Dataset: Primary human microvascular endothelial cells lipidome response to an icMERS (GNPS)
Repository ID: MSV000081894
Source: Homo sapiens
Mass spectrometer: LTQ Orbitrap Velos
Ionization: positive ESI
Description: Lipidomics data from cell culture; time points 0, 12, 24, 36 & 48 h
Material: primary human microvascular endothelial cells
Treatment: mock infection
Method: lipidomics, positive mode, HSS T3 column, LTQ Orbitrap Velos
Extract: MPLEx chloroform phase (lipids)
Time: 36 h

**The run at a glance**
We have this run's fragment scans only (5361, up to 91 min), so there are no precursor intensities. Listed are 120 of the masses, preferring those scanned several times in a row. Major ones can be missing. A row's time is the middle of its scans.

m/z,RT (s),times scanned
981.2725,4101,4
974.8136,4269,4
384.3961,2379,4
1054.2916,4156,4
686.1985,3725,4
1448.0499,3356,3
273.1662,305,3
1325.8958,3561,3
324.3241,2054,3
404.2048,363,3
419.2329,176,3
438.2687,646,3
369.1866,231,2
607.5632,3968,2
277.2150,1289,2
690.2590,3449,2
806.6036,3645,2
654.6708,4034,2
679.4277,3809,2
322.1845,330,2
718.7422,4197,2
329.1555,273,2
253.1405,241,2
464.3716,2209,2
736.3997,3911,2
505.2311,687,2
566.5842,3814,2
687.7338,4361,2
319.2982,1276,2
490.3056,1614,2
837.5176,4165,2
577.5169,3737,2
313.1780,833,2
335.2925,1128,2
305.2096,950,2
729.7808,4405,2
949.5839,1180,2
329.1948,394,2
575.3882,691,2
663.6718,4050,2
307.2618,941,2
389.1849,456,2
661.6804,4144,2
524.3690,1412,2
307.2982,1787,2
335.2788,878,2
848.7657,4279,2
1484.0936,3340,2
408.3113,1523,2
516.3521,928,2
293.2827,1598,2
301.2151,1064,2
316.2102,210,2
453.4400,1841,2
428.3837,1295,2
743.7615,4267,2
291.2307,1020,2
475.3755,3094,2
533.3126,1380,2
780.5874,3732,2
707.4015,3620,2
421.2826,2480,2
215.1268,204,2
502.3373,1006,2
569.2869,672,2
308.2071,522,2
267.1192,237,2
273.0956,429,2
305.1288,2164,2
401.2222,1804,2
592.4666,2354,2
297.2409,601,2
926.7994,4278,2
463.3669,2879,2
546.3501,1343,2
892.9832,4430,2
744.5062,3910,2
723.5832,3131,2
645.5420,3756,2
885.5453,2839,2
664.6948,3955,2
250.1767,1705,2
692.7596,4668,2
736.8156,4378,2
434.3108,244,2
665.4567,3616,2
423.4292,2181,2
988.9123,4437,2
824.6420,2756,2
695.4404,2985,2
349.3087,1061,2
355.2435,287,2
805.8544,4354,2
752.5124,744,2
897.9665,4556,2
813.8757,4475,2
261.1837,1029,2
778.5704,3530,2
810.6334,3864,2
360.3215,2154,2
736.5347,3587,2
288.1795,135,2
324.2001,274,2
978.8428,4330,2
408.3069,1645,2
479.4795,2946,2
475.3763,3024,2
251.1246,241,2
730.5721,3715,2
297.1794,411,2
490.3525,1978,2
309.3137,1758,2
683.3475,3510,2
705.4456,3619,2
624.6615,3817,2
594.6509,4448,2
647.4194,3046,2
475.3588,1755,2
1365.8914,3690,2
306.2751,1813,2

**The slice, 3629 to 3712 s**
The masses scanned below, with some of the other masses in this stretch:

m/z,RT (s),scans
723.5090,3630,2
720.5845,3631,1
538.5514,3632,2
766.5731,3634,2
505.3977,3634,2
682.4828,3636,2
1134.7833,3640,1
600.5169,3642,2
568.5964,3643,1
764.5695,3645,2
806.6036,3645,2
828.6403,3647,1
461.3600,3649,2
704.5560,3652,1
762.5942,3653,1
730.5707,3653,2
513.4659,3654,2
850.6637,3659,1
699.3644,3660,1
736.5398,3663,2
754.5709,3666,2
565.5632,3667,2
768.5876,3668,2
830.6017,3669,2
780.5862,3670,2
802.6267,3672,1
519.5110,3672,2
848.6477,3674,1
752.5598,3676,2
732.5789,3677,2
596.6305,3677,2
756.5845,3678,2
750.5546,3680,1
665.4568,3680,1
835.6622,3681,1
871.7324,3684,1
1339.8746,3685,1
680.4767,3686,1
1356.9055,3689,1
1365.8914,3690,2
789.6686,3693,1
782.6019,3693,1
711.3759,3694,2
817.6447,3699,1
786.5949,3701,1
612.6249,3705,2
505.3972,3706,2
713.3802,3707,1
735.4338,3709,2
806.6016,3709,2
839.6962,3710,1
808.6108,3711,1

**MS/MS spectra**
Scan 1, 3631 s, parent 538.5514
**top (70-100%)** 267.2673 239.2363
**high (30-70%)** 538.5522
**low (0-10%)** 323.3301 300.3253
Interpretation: The ion is C35H72NO2+. Confidence 0.93.
Annotated peaks:
239.2363 C16H31O+
267.2673 C18H35O+
300.3253 C19H42NO+
323.3301 C22H43O+
538.5522 precursor

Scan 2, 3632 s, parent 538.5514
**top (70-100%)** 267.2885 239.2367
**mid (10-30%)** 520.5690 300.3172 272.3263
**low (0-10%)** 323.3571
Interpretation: The ion is C35H72NO2+. This scan alone may not settle the call. Some main peaks are unassigned, so the spectrum may be mixed.

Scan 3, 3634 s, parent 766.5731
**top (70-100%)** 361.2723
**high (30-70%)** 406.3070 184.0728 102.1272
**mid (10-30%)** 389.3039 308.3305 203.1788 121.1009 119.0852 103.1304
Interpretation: Level 3: PC O-36:5 | C44H80NO7P | [M+H]+. Only the total of carbons and double bonds is known.
Annotated peaks:
102.1272 C6H16N+
119.0852 C9H11+
121.1009 C9H13+
184.0728 C5H15NO4P+
203.1788 C15H23+
308.3305 C21H42N+
361.2723 C23H37O3+
389.3039 C25H41O3+

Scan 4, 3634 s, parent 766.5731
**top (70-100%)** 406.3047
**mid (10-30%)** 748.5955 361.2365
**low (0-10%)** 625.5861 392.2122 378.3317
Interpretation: Ion formula probably C44H81NO7P+. Confidence 0.51.
Annotated peaks:
361.2365 C22H33O4+
406.3047 C21H45NO4P+

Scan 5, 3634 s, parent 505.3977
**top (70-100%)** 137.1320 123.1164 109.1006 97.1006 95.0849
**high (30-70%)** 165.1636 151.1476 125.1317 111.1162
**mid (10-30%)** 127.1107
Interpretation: Fragments with one fitting formula: 165.1636 C12H21+, 151.1476 C11H19+, 137.1320 C10H17+, 125.1317 C9H17+, 123.1164 C9H15+, 111.1162 C8H15+, 109.1006 C8H13+, 97.1006 C7H13+, 95.0849 C7H11+.

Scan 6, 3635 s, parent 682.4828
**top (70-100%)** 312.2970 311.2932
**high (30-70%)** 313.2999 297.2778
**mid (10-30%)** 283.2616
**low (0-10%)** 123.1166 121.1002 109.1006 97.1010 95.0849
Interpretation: Fragments with one fitting formula: 123.1166 C9H15+, 121.1002 C9H13+, 109.1006 C8H13+, 97.1010 C7H13+, 95.0849 C7H11+.

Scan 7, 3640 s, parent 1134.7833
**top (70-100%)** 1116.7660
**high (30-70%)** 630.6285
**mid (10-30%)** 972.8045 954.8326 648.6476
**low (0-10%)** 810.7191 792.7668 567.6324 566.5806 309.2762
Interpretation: Ion formula probably C60H112NO18+.

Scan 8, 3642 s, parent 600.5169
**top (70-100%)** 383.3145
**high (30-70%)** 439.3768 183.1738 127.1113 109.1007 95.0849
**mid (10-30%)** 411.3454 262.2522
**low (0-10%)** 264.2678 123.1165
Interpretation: Level 3: TG 32:0 | C35H66O6 | [M+NH4]+.
Annotated peaks:
95.0849 C7H11+
109.1007 C8H13+
123.1165 C9H15+
127.1113 C8H15O+
183.1738 C12H23O+
262.2522 C18H32N+
264.2678 C18H34N+
383.3145 C23H43O4+
411.3454 C25H47O4+ (C10H23NO2 lost)
439.3768 C27H51O4+ (C8H19NO2 lost)

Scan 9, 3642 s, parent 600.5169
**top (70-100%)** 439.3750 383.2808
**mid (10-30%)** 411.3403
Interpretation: The ion is C35H70NO6+. Some main peaks are unassigned, so the spectrum may be mixed.

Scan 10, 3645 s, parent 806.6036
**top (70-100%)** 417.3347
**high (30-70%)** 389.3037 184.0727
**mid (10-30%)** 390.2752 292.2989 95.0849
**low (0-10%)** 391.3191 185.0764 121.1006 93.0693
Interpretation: The ion is C47H85NO7P+. Confidence 0.97. Class: Glycerophospholipids.
Annotated peaks:
93.0693 C7H9+
95.0849 C7H11+
121.1006 C9H13+
184.0727 C5H15NO4P+
292.2989 C20H38N+
389.3037 C25H41O3+
390.2752 C20H41NO4P+
391.3191 C25H43O3+
417.3347 C27H45O3+

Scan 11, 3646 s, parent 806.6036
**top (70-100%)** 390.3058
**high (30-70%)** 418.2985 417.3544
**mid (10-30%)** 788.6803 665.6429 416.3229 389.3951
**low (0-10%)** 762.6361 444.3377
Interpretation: The ion is C47H85NO7P+. This scan alone may not settle the call.

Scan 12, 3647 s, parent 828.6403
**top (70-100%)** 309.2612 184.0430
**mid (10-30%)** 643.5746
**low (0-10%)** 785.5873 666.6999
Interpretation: Ion formula probably C47H91NO8P+. This scan alone may not settle the call. Some main peaks are unassigned, so the spectrum may be mixed.

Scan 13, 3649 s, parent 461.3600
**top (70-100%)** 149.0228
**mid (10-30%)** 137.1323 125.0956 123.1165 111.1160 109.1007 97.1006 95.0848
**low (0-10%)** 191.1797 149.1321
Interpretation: Ion C29H49O4+, likely [M+H]+ of C29H48O4; structure open. Confidence 0.85. Class: Benzene and substituted derivatives.
Candidates for C29H48O4 [M+H]+, with the chance of each:
1-O-decyl 2-O-undecyl benzene-1,2-dicarboxylate, CCCCCCCCCCCOC(=O)c1ccccc1C(=O)OCCCCCCCCCC: 0.19
2-henicosoxycarbonylbenzoic acid, CCCCCCCCCCCCCCCCCCCCCOC(=O)c1ccccc1C(=O)O: 0.07
1-O-decyl 2-O-(9-methyldecyl) benzene-1,2-dicarboxylate, CCCCCCCCCCOC(=O)c1ccccc1C(=O)OCCCCCCCCC(C)C: 0.03
other: 0.71
Annotated peaks:
95.0848 C7H11+
97.1006 C7H13+
109.1007 C8H13+
111.1160 C8H15+
123.1165 C9H15+
125.0956 C8H13O+
137.1323 C10H17+
149.0228 C8H5O3+
149.1321 C11H17+
191.1797 C14H23+

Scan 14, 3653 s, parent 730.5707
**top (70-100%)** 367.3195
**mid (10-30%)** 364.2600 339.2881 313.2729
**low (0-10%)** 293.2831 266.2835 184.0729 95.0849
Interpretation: The ion is C41H81NO7P+. Confidence 0.99. Class: Glycerophospholipids.
Annotated peaks:
95.0849 C7H11+
184.0729 C5H15NO4P+
266.2835 C18H36N+
293.2831 C20H37O+
313.2729 C19H37O3+
339.2881 C21H39O3+
364.2600 C18H39NO4P+
367.3195 C23H43O3+

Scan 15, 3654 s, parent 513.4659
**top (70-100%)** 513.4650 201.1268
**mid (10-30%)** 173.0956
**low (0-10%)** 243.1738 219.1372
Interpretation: Tentative formulas, best first: C35H61O2+, score 0.74. The first would be C35H60O2 as [M+H]+. If C35H61O2+: fragments: 243.1738 C17H23O+, 219.1372 C14H19O2+, 201.1268 C14H17O+, 173.0956 C12H13O+.

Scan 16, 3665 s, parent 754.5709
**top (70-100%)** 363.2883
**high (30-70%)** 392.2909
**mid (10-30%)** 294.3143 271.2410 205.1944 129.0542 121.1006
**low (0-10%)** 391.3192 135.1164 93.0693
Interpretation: The ion is C43H81NO7P+. Confidence 1.00. Class: Glycerophospholipids.
Annotated peaks:
93.0693 C7H9+
121.1006 C9H13+
129.0542 C6H9O3+
135.1164 C10H15+
205.1944 C15H25+
271.2410 C20H31+
294.3143 C20H40N+
363.2883 C23H39O3+
391.3192 C25H43O3+
392.2909 C20H43NO4P+

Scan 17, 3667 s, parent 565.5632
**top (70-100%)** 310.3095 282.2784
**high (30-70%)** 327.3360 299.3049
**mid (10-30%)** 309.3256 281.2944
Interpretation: Likely N-[2-(hexadecanoylamino)ethyl]octadecanamide, CCCCCCCCCCCCCCCCCC(=O)NCCNC(=O)CCCCCCCCCCCCCCC or a close isomer (C36H72N2O2, [M+H]+). Confidence 0.73. Class: Fatty Acyls.
Annotated peaks:
281.2944 C18H37N2+
282.2784 C18H36NO+
299.3049 C18H39N2O+
309.3256 C20H41N2+
310.3095 C20H40NO+
327.3360 C20H43N2O+

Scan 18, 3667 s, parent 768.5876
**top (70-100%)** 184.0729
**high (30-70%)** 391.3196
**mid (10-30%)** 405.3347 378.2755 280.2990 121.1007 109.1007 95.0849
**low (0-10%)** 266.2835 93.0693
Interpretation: Level 3: PC O-36:4 | C44H82NO7P | [M+H]+.
Annotated peaks:
93.0693 C7H9+
95.0849 C7H11+
109.1007 C8H13+
121.1007 C9H13+
184.0729 C5H15NO4P+
266.2835 C18H36N+
280.2990 C19H38N+
378.2755 C19H41NO4P+
391.3196 C25H43O3+
405.3347 C26H45O3+

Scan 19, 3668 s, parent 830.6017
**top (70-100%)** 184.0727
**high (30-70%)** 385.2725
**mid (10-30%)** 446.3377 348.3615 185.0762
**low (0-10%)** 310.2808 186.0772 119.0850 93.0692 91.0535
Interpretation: The ion is C49H85NO7P+. Confidence 0.99. Class: Glycerophospholipids.
Annotated peaks:
91.0535 C7H7+
93.0692 C7H9+
119.0850 C9H11+
184.0727 C5H15NO4P+
348.3615 C24H46N+
385.2725 C25H37O3+
446.3377 C24H49NO4P+

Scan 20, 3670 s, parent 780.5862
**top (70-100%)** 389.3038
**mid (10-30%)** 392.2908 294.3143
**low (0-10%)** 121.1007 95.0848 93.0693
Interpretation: The ion is C45H83NO7P+. Confidence 1.00. Class: Glycerophospholipids.
Annotated peaks:
93.0693 C7H9+
95.0848 C7H11+
121.1007 C9H13+
294.3143 C20H40N+
389.3038 C25H41O3+
392.2908 C20H43NO4P+

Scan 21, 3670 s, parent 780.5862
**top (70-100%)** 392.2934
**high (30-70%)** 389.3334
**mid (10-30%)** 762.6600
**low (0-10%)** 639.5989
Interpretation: Ion formula probably C45H83NO7P+. Confidence 0.82.
Annotated peaks:
392.2934 C27H38NO+

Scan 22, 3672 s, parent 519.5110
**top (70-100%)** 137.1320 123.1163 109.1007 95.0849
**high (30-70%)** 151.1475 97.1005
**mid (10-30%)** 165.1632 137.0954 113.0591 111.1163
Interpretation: Ion formula probably C35H67O2+. Confidence 0.81.
Annotated peaks:
95.0849 C7H11+
97.1005 C7H13+
109.1007 C8H13+
111.1163 C8H15+
113.0591 C6H9O2+
123.1163 C9H15+
137.0954 C9H13O+
137.1320 C10H17+
151.1475 C11H19+
165.1632 C12H21+

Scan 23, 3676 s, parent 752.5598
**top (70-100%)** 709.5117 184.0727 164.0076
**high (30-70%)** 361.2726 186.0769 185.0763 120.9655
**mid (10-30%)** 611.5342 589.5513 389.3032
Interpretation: Not annotated.

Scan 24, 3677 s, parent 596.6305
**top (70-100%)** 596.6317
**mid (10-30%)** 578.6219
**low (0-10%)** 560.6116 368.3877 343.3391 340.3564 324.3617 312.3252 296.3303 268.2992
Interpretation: Ion C39H82NO2+, likely [M+H]+ of C39H81NO2; structure open. Confidence 0.84.
Annotated peaks:
268.2992 C18H38N+
296.3303 C20H42N+
312.3252 C20H42NO+
324.3617 C22H46N+
340.3564 C22H46NO+
368.3877 C24H50NO+
560.6116 C39H78N+ (2 H2O lost)
578.6219 C39H80NO+ (H2O lost)
596.6317 precursor

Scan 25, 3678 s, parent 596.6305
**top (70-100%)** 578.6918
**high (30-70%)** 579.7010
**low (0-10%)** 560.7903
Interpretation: Ion formula probably C39H82NO2+.

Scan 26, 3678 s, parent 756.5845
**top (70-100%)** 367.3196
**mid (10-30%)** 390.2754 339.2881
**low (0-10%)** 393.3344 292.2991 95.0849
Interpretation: The ion is C43H83NO7P+. Confidence 0.99. Class: Glycerophospholipids.
Annotated peaks:
95.0849 C7H11+
292.2991 C20H38N+
339.2881 C21H39O3+
367.3196 C23H43O3+
390.2754 C20H41NO4P+
393.3344 C25H45O3+

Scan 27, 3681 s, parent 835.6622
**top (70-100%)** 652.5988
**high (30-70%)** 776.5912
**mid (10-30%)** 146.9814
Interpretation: Lipid SM 42:2;O2 (C47H93N2O6P, [M+Na]+); chains and positions are not fixed. Confidence 0.94.
Annotated peaks:
146.9814 C2H5NaO4P+
776.5912 C44H84NNaO6P+ (C3H9N lost)

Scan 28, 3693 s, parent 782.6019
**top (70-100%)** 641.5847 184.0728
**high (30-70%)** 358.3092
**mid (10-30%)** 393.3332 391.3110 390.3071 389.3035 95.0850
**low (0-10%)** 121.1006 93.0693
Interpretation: The ion is C45H85NO7P+. Confidence 0.99. Class: Glycerophospholipids.
Annotated peaks:
93.0693 C7H9+
95.0850 C7H11+
121.1006 C9H13+
184.0728 C5H15NO4P+
358.3092 C24H40NO+
389.3035 C25H41O3+
393.3332 C25H45O3+
641.5847 C43H77O3+ (C2H8NO4P lost)

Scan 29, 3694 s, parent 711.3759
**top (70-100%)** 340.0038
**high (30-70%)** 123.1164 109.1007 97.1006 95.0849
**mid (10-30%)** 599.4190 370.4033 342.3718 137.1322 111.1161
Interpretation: Fragments with one fitting formula: 137.1322 C10H17+, 123.1164 C9H15+, 111.1161 C8H15+, 109.1007 C8H13+, 97.1006 C7H13+, 95.0849 C7H11+.

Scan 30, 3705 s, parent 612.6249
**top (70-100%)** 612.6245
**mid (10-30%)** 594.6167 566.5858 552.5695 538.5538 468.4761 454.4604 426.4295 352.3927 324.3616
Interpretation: Ion C39H82NO3+; neutral C39H81NO3, RDBE 0; structure open.
Annotated peaks:
324.3616 C22H46N+
352.3927 C24H50N+
426.4295 C27H56NO2+ (C12H26O lost)
454.4604 C29H60NO2+ (C10H22O lost)
468.4761 C30H62NO2+ (C9H20O lost)
538.5538 C35H72NO2+ (C4H10O lost)
552.5695 C36H74NO2+ (C3H8O lost)
566.5858 C37H76NO2+ (C2H6O lost)
594.6167 C39H80NO2+ (H2O lost)
612.6245 precursor

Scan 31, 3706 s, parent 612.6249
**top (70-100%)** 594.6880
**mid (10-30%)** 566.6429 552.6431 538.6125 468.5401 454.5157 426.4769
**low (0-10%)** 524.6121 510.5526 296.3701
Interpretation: Likely inorganic or metal-containing ion. Confidence 0.65.

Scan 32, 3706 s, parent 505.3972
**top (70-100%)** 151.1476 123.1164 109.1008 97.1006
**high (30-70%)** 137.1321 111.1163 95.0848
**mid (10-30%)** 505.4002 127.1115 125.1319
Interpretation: Tentative formulas, best first: C30H53N2O4+, score 0.70. The first would be C30H52N2O4 as [M+H]+. If C30H53N2O4+: assigned product ions: 151.1476 C11H19+, 137.1321 C10H17+, 127.1115 C8H15O+, 125.1319 C9H17+, 123.1164 C9H15+, 111.1163 C8H15+, 109.1008 C8H13+, 97.1006 C7H13+, 95.0848 C7H11+.

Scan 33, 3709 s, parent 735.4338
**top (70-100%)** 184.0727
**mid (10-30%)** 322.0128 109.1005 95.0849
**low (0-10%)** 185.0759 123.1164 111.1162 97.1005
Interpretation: Fragments with one fitting formula: 123.1164 C9H15+, 111.1162 C8H15+, 109.1005 C8H13+, 97.1005 C7H13+, 95.0849 C7H11+.

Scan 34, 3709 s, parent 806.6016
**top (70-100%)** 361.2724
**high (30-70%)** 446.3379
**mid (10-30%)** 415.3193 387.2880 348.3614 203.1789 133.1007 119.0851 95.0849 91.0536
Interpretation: The ion is C47H85NO7P+. Confidence 0.97. Class: Glycerophospholipids.
Annotated peaks:
91.0536 C7H7+
95.0849 C7H11+
119.0851 C9H11+
133.1007 C10H13+
203.1789 C15H23+
348.3614 C24H46N+
361.2724 C23H37O3+
387.2880 C25H39O3+
415.3193 C27H43O3+
446.3379 C24H49NO4P+

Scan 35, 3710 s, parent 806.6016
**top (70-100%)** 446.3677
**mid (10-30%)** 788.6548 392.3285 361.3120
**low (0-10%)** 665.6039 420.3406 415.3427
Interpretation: Ion C47H85NO7P+, likely [M+H-H2O]+ of C47H86NO8P; structure open. Confidence 0.74.

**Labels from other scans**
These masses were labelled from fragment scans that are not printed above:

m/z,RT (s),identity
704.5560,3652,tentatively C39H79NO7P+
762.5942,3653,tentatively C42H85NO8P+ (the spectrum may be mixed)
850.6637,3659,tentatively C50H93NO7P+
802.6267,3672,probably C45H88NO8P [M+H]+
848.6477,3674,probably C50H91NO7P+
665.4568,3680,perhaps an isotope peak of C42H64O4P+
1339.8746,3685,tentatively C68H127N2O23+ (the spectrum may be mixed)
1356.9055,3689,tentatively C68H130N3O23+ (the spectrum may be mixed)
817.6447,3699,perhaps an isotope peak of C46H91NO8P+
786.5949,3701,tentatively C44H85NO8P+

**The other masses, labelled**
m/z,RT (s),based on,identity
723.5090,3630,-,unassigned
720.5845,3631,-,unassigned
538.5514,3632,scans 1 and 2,C35H72NO2+
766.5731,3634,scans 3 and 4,"PC O-36:5, C44H80NO7P [M+H]+"
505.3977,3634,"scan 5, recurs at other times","unassigned (perhaps background, or a peak's tail)"
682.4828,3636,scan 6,unassigned
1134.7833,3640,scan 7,tentatively C60H112NO18+
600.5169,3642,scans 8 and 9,"TG 32:0, C35H66O6 [M+NH4]+"
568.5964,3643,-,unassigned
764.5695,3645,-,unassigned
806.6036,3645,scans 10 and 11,C47H85NO7P+
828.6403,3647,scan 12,tentatively C47H91NO8P+ (the spectrum may be mixed)
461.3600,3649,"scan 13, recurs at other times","probably C29H48O4 [M+H]+ (perhaps background, or a peak's tail)"
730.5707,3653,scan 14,C41H81NO7P+
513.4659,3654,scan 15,unassigned
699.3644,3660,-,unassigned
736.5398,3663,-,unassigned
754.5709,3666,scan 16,C43H81NO7P+
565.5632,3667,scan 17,"likely N-[2-(hexadecanoylamino)ethyl]octadecanamide or an isomer, C36H72N2O2 [M+H]+, usually a lab contaminant"
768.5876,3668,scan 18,"PC O-36:4, C44H82NO7P [M+H]+"
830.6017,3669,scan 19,C49H85NO7P+
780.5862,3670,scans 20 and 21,C45H83NO7P+
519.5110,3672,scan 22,tentatively C35H67O2+
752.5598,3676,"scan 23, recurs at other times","unassigned (perhaps background, or a peak's tail)"
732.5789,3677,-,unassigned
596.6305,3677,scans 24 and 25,probably C39H81NO2 [M+H]+
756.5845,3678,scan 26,C43H83NO7P+
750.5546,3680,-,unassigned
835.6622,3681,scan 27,"SM 42:2;O2, C47H93N2O6P [M+Na]+"
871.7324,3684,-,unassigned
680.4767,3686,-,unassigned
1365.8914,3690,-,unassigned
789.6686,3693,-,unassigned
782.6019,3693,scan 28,C45H85NO7P+
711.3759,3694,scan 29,unassigned
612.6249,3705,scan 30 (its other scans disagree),C39H82NO3+
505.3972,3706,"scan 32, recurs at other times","unassigned (perhaps background, or a peak's tail)"
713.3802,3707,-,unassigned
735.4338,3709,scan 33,unassigned
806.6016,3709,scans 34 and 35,probably C47H86NO8P [M+H-H2O]+
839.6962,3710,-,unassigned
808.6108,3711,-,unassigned